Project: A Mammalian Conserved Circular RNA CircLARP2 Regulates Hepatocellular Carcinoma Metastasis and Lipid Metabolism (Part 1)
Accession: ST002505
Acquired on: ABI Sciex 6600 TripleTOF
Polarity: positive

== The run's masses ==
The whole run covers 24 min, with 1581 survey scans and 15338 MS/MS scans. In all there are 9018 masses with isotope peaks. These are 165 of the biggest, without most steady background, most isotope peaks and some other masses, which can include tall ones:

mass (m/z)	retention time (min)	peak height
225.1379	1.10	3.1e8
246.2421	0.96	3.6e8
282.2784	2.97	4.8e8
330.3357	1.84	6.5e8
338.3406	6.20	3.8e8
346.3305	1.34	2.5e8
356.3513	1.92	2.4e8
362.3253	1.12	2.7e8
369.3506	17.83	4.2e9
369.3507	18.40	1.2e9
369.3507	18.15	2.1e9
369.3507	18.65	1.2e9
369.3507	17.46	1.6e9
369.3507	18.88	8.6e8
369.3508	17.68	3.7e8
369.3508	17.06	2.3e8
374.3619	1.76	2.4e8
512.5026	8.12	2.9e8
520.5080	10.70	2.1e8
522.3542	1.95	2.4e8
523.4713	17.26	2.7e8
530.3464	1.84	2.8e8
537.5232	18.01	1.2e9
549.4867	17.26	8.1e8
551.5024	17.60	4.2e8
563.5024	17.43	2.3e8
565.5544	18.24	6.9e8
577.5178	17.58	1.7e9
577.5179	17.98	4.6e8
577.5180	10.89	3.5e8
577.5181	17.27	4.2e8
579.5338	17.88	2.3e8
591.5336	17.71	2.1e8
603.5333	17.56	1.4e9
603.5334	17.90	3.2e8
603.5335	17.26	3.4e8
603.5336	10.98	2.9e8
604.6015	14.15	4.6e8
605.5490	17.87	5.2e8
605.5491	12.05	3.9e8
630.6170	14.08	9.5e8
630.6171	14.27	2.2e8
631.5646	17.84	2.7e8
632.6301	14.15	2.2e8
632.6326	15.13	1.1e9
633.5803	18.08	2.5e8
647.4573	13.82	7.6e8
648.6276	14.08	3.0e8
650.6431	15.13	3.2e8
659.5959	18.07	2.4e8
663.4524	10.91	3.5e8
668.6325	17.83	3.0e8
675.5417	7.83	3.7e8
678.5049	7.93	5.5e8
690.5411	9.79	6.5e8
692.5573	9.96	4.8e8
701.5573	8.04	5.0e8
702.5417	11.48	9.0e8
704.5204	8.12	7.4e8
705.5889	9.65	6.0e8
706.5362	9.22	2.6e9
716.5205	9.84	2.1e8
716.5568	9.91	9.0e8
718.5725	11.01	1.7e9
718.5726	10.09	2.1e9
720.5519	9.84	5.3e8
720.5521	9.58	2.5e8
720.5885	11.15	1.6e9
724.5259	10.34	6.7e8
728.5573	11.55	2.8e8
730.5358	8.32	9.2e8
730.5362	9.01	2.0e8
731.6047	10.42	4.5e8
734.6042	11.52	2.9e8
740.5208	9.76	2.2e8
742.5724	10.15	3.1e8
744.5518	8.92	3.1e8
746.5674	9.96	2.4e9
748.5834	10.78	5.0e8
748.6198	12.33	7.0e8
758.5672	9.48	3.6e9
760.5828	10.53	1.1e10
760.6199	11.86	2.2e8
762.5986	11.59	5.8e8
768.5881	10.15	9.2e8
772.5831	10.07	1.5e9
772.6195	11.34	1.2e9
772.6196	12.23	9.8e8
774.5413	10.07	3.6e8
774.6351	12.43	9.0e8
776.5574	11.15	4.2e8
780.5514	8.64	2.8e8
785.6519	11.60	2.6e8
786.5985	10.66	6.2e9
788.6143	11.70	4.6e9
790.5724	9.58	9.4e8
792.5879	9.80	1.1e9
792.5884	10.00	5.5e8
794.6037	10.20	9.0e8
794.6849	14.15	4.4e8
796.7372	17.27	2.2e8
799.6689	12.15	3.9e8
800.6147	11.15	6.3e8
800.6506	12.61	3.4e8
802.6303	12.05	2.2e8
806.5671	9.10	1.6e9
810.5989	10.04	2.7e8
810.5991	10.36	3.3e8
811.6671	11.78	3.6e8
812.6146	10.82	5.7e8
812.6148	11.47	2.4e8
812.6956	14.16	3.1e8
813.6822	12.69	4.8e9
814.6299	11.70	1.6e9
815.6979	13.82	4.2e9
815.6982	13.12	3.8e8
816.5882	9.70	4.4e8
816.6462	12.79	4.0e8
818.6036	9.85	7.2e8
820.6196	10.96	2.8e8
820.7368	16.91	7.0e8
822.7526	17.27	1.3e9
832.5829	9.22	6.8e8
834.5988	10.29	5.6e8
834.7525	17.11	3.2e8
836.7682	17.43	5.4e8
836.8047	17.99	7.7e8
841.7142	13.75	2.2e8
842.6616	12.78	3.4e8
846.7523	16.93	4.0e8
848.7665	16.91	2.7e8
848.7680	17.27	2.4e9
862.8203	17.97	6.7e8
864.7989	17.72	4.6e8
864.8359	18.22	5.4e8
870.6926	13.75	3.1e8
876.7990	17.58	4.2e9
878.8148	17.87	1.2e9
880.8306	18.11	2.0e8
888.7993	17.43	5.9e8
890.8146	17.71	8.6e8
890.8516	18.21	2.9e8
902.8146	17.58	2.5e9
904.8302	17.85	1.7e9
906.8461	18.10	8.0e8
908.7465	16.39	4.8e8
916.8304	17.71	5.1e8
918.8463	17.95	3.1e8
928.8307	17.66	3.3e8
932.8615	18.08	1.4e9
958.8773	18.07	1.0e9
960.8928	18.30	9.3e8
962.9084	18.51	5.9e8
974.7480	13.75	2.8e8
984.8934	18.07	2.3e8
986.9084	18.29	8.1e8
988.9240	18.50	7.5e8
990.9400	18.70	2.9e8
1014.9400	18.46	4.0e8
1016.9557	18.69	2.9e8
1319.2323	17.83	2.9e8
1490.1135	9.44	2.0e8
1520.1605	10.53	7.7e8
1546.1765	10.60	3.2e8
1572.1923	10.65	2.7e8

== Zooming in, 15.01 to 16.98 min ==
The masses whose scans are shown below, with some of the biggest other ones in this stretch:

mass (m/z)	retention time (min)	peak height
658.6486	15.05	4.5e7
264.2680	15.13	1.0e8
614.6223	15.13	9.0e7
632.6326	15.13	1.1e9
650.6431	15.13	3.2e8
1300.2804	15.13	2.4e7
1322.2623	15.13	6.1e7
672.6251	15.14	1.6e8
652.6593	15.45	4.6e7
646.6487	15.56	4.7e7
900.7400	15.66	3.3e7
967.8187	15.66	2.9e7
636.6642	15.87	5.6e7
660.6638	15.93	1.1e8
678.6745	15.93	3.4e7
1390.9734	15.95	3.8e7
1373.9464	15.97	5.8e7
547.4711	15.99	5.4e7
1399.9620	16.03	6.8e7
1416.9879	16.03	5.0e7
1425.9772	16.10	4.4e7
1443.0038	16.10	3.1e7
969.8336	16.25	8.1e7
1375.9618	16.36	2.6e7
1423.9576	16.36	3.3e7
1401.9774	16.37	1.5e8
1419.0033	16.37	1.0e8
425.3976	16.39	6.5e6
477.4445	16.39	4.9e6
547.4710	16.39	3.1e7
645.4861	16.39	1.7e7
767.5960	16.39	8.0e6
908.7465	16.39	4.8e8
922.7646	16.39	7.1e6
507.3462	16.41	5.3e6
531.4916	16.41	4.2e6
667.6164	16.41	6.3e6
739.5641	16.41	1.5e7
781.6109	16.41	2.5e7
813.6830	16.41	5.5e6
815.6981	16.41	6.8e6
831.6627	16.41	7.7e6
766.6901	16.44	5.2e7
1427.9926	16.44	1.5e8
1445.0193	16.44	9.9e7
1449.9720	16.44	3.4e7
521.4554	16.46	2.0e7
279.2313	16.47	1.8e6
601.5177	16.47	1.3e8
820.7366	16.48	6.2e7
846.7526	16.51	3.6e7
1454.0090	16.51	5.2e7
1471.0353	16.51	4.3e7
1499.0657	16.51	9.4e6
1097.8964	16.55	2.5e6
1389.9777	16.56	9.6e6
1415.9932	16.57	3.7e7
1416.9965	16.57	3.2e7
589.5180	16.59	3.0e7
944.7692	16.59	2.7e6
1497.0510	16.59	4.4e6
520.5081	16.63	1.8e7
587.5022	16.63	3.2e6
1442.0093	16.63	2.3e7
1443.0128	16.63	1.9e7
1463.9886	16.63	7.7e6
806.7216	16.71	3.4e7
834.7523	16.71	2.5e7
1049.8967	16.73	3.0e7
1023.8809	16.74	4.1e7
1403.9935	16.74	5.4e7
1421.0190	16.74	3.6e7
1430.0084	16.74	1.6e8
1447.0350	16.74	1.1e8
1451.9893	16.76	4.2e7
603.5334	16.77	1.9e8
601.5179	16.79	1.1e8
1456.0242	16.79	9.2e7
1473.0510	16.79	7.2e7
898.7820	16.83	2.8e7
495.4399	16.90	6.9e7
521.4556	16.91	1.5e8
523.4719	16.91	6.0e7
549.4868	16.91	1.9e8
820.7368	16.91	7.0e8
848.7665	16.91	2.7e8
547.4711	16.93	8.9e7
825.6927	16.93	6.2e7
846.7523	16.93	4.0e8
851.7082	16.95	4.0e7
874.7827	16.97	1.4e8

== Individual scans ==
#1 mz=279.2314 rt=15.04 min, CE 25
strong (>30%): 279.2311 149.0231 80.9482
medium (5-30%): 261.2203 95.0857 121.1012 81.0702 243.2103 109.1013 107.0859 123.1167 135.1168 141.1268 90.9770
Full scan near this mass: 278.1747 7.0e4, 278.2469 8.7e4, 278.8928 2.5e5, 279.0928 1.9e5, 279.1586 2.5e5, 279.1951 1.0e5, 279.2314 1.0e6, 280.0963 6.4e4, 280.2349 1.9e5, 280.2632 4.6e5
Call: Composition C18H31O2+; not identified further.

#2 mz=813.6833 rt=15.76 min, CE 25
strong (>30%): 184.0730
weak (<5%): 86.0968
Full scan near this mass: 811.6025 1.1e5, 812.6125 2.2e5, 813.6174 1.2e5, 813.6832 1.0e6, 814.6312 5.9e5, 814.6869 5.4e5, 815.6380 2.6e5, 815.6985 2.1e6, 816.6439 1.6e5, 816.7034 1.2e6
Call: SM 42:2;O2, C47H93N2O6P, [M+H]+; sphingomyelin by its class-specific fragments.
Annotated peaks: 184.0730 = C5H15NO4P+

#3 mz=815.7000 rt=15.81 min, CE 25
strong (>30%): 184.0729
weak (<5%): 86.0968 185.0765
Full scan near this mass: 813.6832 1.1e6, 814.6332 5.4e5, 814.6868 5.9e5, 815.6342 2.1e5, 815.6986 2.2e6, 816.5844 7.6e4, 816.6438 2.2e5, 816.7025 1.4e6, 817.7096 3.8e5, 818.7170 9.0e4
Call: Lipid SM 42:1;O2 (C47H95N2O6P, [M+H]+); chains and positions are not fixed.
Annotated peaks: 184.0729 = C5H15NO4P+

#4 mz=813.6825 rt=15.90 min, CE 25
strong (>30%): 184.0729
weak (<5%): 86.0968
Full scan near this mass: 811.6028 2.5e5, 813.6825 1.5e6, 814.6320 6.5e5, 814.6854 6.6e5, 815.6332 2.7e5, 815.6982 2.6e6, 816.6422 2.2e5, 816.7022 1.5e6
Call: Lipid: SM 42:2;O2 (C47H93N2O6P, [M+H]+).
Annotated peaks: 184.0729 = C5H15NO4P+

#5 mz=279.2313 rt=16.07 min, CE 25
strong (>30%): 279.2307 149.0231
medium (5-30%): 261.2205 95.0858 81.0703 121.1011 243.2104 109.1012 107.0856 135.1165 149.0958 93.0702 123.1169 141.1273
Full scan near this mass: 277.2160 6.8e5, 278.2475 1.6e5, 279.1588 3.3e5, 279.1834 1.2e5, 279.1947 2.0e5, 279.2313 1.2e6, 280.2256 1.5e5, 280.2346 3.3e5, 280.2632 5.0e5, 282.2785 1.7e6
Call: Composition C18H31O2+; not identified further.

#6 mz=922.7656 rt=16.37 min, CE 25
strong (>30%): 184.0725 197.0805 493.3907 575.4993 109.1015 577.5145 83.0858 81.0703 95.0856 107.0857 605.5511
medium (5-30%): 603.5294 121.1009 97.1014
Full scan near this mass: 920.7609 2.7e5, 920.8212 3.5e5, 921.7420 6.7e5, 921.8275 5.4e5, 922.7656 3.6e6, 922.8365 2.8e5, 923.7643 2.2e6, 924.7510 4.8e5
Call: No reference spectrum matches. No formula scored well. Fragments with one fitting formula: 121.1009 C9H13+, 109.1015 C8H13+, 107.0857 C8H11+, 97.1014 C7H13+, 95.0856 C7H11+, 83.0858 C6H11+, 81.0703 C6H9+.

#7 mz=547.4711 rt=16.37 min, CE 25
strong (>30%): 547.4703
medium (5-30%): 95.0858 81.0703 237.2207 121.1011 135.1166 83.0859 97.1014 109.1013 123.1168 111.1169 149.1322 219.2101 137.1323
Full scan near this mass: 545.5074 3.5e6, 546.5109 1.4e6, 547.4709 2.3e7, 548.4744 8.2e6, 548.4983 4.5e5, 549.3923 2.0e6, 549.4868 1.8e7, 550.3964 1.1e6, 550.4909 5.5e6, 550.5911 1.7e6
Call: Ion formula probably C35H63O4+.
Annotated peaks: 547.4703 = precursor; 237.2207 = C16H29O+; 219.2101 = C16H27+; 149.1322 = C11H17+; 137.1323 = C10H17+; 135.1166 = C10H15+; 123.1168 = C9H15+; 121.1011 = C9H13+; 111.1169 = C8H15+; 109.1013 = C8H13+; 97.1014 = C7H13+; 95.0858 = C7H11+; 83.0859 = C6H11+; 81.0703 = C6H9+

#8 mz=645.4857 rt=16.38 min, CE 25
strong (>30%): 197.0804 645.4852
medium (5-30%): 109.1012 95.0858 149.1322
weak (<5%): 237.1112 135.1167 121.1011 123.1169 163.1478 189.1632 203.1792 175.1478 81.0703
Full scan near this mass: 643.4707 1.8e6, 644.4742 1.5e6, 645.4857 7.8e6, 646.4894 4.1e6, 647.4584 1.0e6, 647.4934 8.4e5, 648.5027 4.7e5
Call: Ion formula probably C41H66NaO4+. This ion alone may not settle the call.
Annotated peaks: 645.4852 = precursor; 197.0804 = C10H13O4+; 149.1322 = C11H17+; 135.1167 = C10H15+; 109.1012 = C8H13+; 95.0858 = C7H11+

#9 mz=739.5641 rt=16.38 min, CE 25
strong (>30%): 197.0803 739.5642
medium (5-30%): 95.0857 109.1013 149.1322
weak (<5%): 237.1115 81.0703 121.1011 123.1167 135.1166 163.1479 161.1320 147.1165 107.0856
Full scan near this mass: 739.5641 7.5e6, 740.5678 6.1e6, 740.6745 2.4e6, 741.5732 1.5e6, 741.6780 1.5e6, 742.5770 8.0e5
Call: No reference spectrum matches. No formula scored well. Fragments with one fitting formula: 149.1322 C11H17+, 109.1013 C8H13+, 95.0857 C7H11+.

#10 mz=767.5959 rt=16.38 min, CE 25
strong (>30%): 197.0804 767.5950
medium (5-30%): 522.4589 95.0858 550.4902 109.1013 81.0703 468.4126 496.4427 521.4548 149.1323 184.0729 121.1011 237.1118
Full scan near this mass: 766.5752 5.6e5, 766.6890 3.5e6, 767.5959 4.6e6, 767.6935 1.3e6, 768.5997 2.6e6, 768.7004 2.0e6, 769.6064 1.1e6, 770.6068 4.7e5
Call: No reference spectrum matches. No formula scored well. Fragments with one fitting formula: 149.1323 C11H17+, 121.1011 C9H13+, 109.1013 C8H13+, 95.0858 C7H11+, 81.0703 C6H9+.

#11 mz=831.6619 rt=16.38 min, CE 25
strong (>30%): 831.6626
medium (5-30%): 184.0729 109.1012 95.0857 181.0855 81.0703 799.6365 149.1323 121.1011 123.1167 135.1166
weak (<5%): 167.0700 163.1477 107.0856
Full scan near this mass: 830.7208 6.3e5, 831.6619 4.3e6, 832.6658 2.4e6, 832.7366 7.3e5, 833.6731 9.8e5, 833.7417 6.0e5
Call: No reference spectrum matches. No formula scored well. Losses from the precursor: CH4O to 799.6365. Fragments with one fitting formula: 149.1323 C11H17+, 135.1166 C10H15+, 123.1167 C9H15+, 121.1011 C9H13+, 109.1012 C8H13+, 107.0856 C8H11+, 95.0857 C7H11+, 81.0703 C6H9+.

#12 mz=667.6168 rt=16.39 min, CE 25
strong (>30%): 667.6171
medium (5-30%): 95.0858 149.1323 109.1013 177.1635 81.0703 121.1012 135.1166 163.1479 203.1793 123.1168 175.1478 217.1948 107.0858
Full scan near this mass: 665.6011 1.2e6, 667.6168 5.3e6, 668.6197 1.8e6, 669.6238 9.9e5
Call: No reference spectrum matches. Formula candidates: C49H79+ 0.65. The first would be C49H78 as [M+H]+. Assuming C49H79+: peaks explained: 217.1948 C16H25+, 203.1793 C15H23+, 177.1635 C13H21+, 175.1478 C13H19+, 163.1479 C12H19+, 149.1323 C11H17+, 135.1166 C10H15+, 123.1168 C9H15+, 121.1012 C9H13+, 109.1013 C8H13+, 107.0858 C8H11+, 95.0858 C7H11+, 81.0703 C6H9+.

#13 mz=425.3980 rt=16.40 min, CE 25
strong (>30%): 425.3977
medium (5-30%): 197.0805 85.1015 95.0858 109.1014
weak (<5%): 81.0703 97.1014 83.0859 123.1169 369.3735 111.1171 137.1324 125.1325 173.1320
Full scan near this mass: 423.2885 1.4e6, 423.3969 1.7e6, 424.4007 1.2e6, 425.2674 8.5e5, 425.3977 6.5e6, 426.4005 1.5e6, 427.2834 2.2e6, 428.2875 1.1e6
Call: Composition C27H53O3+; not identified further.
Annotated peaks: 425.3977 = precursor; 369.3735 = C24H49O2+ (C3H4O lost); 173.1320 = C13H17+; 137.1324 = C10H17+; 125.1325 = C9H17+; 123.1169 = C9H15+; 111.1171 = C8H15+; 109.1014 = C8H13+; 97.1014 = C7H13+; 95.0858 = C7H11+; 85.1015 = C6H13+; 83.0859 = C6H11+; 81.0703 = C6H9+

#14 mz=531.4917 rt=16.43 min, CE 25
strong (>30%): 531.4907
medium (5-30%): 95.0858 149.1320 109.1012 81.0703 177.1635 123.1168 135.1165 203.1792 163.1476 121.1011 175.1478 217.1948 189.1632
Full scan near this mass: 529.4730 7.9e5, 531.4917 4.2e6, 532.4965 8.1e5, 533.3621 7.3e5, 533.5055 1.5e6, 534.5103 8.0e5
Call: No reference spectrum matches. No formula scored well. Fragments with one fitting formula: 135.1165 C10H15+, 123.1168 C9H15+, 121.1011 C9H13+, 109.1012 C8H13+, 95.0858 C7H11+, 81.0703 C6H9+.

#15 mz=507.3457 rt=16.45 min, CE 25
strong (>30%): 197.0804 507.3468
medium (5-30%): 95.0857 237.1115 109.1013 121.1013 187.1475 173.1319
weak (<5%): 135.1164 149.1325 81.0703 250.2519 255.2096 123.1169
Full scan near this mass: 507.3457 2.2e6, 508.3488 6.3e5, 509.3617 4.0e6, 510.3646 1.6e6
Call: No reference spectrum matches. No formula scored well. Fragments with one fitting formula: 121.1013 C9H13+, 109.1013 C8H13+, 95.0857 C7H11+.

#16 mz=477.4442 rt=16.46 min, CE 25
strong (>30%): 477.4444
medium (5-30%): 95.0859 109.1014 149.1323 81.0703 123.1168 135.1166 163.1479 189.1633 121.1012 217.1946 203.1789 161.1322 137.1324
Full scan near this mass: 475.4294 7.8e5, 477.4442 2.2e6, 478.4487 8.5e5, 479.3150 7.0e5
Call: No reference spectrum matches. No formula scored well. Fragments with one fitting formula: 163.1479 C12H19+, 161.1322 C12H17+, 149.1323 C11H17+, 137.1324 C10H17+, 135.1166 C10H15+, 123.1168 C9H15+, 121.1012 C9H13+, 109.1014 C8H13+, 95.0859 C7H11+, 81.0703 C6H9+.

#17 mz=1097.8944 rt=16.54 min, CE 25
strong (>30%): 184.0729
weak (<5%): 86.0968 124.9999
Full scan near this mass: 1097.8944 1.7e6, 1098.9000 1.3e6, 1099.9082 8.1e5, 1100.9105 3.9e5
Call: [M+H]+ of C67H121N2O7P; a weak lead is CCC=CCC=CCC=CCC=CCC=CCC=CCCCCCCCCC(=O)NC(COP(=O)([O-])OCC[N+](C)(C)C)C(C=CCCCCCCCCCCCC)OC(=O)CCCCCCCCCCCCCCCC or something close to it. Likely class: Sphingolipids.
Annotated peaks: 184.0729 = C5H15NO4P+; 86.0968 = C5H12N+

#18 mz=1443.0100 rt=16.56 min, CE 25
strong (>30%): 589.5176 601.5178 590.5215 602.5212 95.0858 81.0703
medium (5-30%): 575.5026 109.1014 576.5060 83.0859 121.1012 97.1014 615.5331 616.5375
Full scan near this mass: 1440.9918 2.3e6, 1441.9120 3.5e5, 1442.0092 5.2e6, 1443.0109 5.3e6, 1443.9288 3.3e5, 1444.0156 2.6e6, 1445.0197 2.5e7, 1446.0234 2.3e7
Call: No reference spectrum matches. No formula scored well. Fragments with one fitting formula: 121.1012 C9H13+, 109.1014 C8H13+, 97.1014 C7H13+, 95.0858 C7H11+, 83.0859 C6H11+, 81.0703 C6H9+.

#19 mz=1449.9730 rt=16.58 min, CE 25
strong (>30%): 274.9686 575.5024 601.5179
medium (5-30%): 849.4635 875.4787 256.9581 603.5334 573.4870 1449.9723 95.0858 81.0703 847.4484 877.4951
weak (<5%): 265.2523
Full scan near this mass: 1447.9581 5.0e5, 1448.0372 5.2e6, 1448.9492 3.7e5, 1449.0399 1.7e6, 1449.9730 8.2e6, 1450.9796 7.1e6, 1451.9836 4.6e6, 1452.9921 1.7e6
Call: Ion formula probably C79H144NaO17P2+. Some main peaks are unassigned, so the spectrum may be mixed.

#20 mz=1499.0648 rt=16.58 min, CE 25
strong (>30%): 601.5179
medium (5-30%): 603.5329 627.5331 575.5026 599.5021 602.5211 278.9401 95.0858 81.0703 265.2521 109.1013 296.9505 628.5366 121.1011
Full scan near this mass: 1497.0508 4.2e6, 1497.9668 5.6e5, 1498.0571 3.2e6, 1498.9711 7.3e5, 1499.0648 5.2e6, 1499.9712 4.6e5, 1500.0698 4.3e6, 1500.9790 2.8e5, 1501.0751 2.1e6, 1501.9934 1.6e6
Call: Ion formula probably C83H154NO17P2+. Some main peaks are unassigned, so the spectrum may be mixed.

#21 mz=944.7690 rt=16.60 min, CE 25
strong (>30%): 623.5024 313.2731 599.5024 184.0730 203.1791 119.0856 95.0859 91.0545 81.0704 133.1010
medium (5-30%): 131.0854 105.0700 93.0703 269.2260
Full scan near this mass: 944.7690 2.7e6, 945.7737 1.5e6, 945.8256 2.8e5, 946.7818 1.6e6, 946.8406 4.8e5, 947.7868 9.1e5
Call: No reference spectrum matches. No formula scored well. Fragments with one fitting formula: 133.1010 C10H13+, 131.0854 C10H11+, 119.0856 C9H11+, 105.0700 C8H9+, 95.0859 C7H11+, 93.0703 C7H9+, 91.0545 C7H7+, 81.0704 C6H9+.

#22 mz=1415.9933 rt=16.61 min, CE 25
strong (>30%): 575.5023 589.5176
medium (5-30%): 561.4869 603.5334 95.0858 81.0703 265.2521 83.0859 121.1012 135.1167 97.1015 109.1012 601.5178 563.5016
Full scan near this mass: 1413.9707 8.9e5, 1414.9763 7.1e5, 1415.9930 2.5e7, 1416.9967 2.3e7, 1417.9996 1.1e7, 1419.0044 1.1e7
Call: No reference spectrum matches. No formula scored well. Fragments with one fitting formula: 135.1167 C10H15+, 121.1012 C9H13+, 109.1012 C8H13+, 97.1015 C7H13+, 95.0858 C7H11+, 83.0859 C6H11+, 81.0703 C6H9+.

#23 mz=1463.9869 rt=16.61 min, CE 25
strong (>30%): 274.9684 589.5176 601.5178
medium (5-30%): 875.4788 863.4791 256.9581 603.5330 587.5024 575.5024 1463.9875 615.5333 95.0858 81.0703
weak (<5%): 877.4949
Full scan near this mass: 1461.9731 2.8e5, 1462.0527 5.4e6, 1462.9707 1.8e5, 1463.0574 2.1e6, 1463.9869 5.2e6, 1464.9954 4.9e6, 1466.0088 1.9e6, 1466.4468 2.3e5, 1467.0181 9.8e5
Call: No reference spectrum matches. No formula scored well. Fragments with one fitting formula: 95.0858 C7H11+, 81.0703 C6H9+.

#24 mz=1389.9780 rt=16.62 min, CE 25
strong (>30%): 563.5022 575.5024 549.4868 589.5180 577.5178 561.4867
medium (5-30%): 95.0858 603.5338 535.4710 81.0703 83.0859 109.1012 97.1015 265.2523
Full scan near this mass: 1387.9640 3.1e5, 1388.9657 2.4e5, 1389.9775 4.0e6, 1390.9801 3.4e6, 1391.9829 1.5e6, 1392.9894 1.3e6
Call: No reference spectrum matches. No formula scored well. Fragments with one fitting formula: 109.1012 C8H13+, 97.1015 C7H13+, 95.0858 C7H11+, 83.0859 C6H11+, 81.0703 C6H9+.

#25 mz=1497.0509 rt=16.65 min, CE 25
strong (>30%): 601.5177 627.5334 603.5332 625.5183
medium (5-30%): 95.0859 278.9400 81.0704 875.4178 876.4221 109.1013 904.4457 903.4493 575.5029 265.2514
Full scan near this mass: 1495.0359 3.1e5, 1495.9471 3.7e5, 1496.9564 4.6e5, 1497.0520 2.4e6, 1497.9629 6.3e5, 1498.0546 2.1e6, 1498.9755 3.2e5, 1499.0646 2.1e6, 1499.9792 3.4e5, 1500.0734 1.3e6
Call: Ion formula probably C83H152NO17P2+. Some main peaks are unassigned, so the spectrum may be mixed.

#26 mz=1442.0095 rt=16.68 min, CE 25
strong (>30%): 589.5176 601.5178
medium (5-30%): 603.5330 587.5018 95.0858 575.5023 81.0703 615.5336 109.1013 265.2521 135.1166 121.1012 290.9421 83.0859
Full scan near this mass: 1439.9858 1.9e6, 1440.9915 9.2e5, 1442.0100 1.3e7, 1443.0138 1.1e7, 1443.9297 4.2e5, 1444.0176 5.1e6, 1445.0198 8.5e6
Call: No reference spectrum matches. No formula scored well. Fragments with one fitting formula: 135.1166 C10H15+, 121.1012 C9H13+, 109.1013 C8H13+, 95.0858 C7H11+, 83.0859 C6H11+, 81.0703 C6H9+.

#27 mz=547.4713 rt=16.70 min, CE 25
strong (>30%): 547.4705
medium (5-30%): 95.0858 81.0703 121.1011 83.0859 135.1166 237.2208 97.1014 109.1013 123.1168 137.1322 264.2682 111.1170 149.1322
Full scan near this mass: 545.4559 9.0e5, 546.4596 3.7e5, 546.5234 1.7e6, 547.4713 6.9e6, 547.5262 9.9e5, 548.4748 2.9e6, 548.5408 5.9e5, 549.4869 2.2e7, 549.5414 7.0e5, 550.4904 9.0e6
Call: Ion formula probably C35H63O4+.
Annotated peaks: 547.4705 = precursor; 237.2208 = C16H29O+; 149.1322 = C11H17+; 137.1322 = C10H17+; 135.1166 = C10H15+; 123.1168 = C9H15+; 121.1011 = C9H13+; 111.1170 = C8H15+; 109.1013 = C8H13+; 97.1014 = C7H13+; 95.0858 = C7H11+; 83.0859 = C6H11+; 81.0703 = C6H9+

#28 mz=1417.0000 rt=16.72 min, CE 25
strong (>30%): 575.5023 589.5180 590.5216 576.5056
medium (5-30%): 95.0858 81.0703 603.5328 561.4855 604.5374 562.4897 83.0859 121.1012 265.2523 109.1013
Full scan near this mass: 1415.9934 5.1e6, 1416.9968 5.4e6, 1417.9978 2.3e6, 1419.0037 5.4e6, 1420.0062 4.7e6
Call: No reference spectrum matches. No formula scored well. Fragments with one fitting formula: 121.1012 C9H13+, 109.1013 C8H13+, 95.0858 C7H11+, 83.0859 C6H11+, 81.0703 C6H9+.

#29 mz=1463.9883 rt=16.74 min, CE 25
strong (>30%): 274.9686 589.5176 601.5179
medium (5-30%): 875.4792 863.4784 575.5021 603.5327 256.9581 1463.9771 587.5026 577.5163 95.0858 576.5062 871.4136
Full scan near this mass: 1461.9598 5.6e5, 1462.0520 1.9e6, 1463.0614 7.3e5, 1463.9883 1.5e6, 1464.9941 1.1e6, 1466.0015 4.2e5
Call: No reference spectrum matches. No formula scored well. Fragments with one fitting formula: 95.0858 C7H11+.

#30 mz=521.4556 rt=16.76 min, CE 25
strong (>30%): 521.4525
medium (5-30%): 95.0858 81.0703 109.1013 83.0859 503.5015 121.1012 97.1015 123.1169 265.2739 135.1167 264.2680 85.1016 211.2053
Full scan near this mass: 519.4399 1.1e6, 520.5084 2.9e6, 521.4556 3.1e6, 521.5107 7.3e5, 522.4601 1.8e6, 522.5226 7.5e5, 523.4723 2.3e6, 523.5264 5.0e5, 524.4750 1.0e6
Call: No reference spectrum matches. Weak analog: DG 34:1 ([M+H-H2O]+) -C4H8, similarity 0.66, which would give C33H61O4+. Formula candidates: C33H61O4+ 0.87. Assuming C33H61O4+: fragment formulas: 211.2053 C14H27O+, 135.1167 C10H15+, 123.1169 C9H15+, 121.1012 C9H13+, 109.1013 C8H13+, 97.1015 C7H13+, 95.0858 C7H11+, 85.1016 C6H13+, 83.0859 C6H11+, 81.0703 C6H9+.

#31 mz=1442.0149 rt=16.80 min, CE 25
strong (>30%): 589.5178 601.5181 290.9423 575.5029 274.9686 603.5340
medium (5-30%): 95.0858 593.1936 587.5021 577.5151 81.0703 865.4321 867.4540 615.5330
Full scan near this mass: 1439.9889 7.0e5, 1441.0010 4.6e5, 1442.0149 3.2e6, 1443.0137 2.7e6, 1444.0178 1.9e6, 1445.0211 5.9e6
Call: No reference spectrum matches. No formula scored well. Fragments with one fitting formula: 95.0858 C7H11+, 81.0703 C6H9+.

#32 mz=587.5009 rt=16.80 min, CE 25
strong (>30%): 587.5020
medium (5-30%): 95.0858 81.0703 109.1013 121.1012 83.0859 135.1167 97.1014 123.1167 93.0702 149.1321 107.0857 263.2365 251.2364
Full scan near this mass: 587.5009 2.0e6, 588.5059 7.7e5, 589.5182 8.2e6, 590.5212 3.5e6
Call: Ion formula probably C38H67O4+.
Annotated peaks: 587.5020 = precursor; 263.2365 = C18H31O+; 251.2364 = C17H31O+; 149.1321 = C11H17+; 135.1167 = C10H15+; 123.1167 = C9H15+; 121.1012 = C9H13+; 109.1013 = C8H13+; 107.0857 = C8H11+; 97.1014 = C7H13+; 95.0858 = C7H11+; 93.0702 = C7H9+; 83.0859 = C6H11+; 81.0703 = C6H9+

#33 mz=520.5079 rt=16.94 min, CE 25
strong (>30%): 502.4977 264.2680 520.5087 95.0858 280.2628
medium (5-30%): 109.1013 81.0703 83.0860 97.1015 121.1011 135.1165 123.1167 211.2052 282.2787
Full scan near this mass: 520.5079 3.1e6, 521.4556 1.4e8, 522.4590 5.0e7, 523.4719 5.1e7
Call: Fragments are those of a ceramide. Mass fits Cer 18:1;O2/16:0, C34H67NO3, as [M+H-H2O]+.
Annotated peaks: 520.5087 = precursor; 502.4977 = C34H64NO+ (H2O lost); 282.2787 = C18H36NO+; 264.2680 = C18H34N+; 211.2052 = C14H27O+; 135.1165 = C10H15+; 123.1167 = C9H15+; 121.1011 = C9H13+; 109.1013 = C8H13+; 97.1015 = C7H13+; 95.0858 = C7H11+; 83.0860 = C6H11+; 81.0703 = C6H9+

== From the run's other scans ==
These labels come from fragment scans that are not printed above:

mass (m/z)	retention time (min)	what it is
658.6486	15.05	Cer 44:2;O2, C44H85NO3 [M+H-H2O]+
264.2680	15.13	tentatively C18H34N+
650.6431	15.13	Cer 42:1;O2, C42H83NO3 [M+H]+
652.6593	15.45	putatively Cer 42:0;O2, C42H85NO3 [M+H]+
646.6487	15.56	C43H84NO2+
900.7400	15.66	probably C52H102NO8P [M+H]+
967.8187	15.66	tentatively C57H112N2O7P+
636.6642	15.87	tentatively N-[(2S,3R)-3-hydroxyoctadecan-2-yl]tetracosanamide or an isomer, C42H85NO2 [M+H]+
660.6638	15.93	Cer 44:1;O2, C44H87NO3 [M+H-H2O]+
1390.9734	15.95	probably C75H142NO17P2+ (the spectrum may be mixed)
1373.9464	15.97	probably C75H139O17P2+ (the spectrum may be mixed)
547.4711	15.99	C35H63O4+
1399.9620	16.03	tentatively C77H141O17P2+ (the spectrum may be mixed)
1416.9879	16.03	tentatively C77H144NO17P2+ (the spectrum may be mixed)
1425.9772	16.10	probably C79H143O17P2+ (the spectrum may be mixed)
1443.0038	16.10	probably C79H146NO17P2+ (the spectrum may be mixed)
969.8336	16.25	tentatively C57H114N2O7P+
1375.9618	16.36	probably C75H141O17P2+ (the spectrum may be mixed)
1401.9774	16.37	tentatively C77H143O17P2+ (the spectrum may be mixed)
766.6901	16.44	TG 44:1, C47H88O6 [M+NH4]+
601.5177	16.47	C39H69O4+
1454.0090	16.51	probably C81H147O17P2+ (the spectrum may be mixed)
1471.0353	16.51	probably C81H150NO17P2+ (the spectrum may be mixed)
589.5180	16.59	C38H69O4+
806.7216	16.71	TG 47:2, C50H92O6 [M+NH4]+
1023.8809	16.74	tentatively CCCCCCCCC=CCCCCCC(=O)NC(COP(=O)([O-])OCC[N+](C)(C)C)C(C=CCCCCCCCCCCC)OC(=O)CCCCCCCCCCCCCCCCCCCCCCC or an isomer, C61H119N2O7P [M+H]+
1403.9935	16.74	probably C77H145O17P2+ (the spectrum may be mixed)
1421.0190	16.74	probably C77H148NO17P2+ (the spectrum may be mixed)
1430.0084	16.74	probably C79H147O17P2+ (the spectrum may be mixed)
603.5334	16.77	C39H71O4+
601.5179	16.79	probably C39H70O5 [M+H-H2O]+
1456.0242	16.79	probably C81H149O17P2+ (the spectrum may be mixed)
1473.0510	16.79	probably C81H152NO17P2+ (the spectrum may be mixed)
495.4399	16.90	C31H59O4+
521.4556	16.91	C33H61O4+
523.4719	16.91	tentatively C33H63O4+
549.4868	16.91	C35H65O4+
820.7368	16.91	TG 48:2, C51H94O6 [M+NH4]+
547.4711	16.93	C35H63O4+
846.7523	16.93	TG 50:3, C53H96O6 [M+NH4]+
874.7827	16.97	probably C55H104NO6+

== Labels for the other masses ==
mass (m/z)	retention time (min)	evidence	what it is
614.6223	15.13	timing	probably [M+H-2H2O]+ of the molecule that gives 650.6431 (Cer 42:1;O2)
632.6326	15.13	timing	probably [M+H-H2O]+ of the molecule that gives 650.6431 (Cer 42:1;O2)
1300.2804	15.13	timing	probably [2M+H]+ of the molecule that gives 650.6431 (Cer 42:1;O2)
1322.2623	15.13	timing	probably [2M+Na]+ of the molecule that gives 650.6431 (Cer 42:1;O2)
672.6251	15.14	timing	probably [M+Na]+ of the molecule that gives 650.6431 (Cer 42:1;O2)
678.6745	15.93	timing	probably [M+H]+ of the molecule that gives 660.6638 (Cer 44:1;O2)
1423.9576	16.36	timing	probably [M+Na]+ of the molecule that gives 1401.9774 (tentatively C77H142O17P2)
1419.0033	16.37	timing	probably [M+NH4]+ of the molecule that gives 1401.9774 (tentatively C77H142O17P2)
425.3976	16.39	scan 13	C27H53O3+
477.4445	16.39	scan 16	no label
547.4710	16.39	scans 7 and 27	tentatively C35H63O4+
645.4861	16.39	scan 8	tentatively C41H66NaO4+
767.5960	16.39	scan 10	no label
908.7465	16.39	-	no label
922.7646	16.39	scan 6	no label
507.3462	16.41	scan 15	no label
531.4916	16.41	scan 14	no label
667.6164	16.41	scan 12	no label
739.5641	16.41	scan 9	no label
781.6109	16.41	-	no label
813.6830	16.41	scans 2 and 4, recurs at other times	SM 42:2;O2, C47H93N2O6P [M+H]+ (perhaps background, or a peak's tail)
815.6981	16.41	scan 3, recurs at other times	SM 42:1;O2, C47H95N2O6P [M+H]+ (perhaps background, or a peak's tail)
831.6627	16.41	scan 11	no label
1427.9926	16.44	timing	probably [M+H]+ of the molecule that gives 1449.9720 (tentatively C79H144O17P2)
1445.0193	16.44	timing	probably [M+NH4]+ of the molecule that gives 1449.9720 (tentatively C79H144O17P2)
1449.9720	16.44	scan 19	tentatively C79H144NaO17P2+ (the spectrum may be mixed), which with 1427.9926 and 1445.0193 fits [M+Na]+ of C79H144O17P2
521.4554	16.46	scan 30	no label
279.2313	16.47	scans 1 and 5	probably C18H31O2+
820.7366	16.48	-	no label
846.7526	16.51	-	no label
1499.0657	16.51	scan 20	tentatively C83H154NO17P2+ (the spectrum may be mixed)
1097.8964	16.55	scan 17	tentatively CCC=CCC=CCC=CCC=CCC=CCC=CCCCCCCCCC(=O)NC(COP(=O)([O-])OCC[N+](C)(C)C)C(C=CCCCCCCCCCCCC)OC(=O)CCCCCCCCCCCCCCCC or an isomer, C67H121N2O7P [M+H]+
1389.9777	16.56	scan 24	no label
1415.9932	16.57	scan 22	no label
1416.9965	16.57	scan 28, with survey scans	probably an isotope peak of 1415.9932
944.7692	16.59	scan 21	no label
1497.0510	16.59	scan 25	tentatively C83H152NO17P2+ (the spectrum may be mixed)
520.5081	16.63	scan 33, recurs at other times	Cer 18:1;O2/16:0, C34H67NO3 [M+H-H2O]+ (perhaps background, or a peak's tail)
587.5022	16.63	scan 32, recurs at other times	tentatively C38H67O4+ (perhaps background, or a peak's tail)
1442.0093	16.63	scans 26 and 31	no label
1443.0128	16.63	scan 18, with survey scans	probably an isotope peak of 1442.0093
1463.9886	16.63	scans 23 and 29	no label
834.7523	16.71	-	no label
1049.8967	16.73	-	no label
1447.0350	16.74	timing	probably [M+NH4]+ of the molecule that gives 1430.0084 (C79H146O17P2)
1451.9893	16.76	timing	probably [M+Na]+ of the molecule that gives 1430.0084 (C79H146O17P2)
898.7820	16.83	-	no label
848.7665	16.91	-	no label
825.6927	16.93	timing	probably [M+Na]+ of the molecule that gives 820.7368 (TG 48:2)
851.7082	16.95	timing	probably [M+Na]+ of the molecule that gives 846.7523 (TG 50:3)

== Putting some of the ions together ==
- At 15.13 min, 6 masses probably come from one molecule, Cer 42:1;O2 (C42H83NO3): 650.6431 [M+H]+, 672.6251 [M+Na]+, 632.6326 [M+H-H2O]+, 614.6223 [M+H-2H2O]+, 1300.2804 [2M+H]+ and 1322.2623 [2M+Na]+.
- At 15.93 min, 2 masses probably come from one molecule, Cer 44:1;O2 (C44H87NO3): 660.6638 [M+H-H2O]+ and 678.6745 [M+H]+.
- At 16.37 min, 3 masses probably come from one molecule, C77H142O17P2: 1401.9774 [M+H]+, 1423.9576 [M+Na]+ and 1419.0033 [M+NH4]+.
- At 16.44 min, 3 masses probably come from one molecule, C79H144O17P2: 1449.9720 [M+Na]+, 1427.9926 [M+H]+ and 1445.0193 [M+NH4]+.
- At 16.74 min, 3 masses probably come from one molecule, C79H146O17P2: 1430.0084 [M+H]+, 1451.9893 [M+Na]+ and 1447.0350 [M+NH4]+.
- At 16.91 min, 2 masses probably come from one molecule, TG 48:2 (C51H94O6): 820.7368 [M+NH4]+ and 825.6927 [M+Na]+.
- At 16.93 min, 2 masses probably come from one molecule, TG 50:3 (C53H96O6): 846.7523 [M+NH4]+ and 851.7082 [M+Na]+.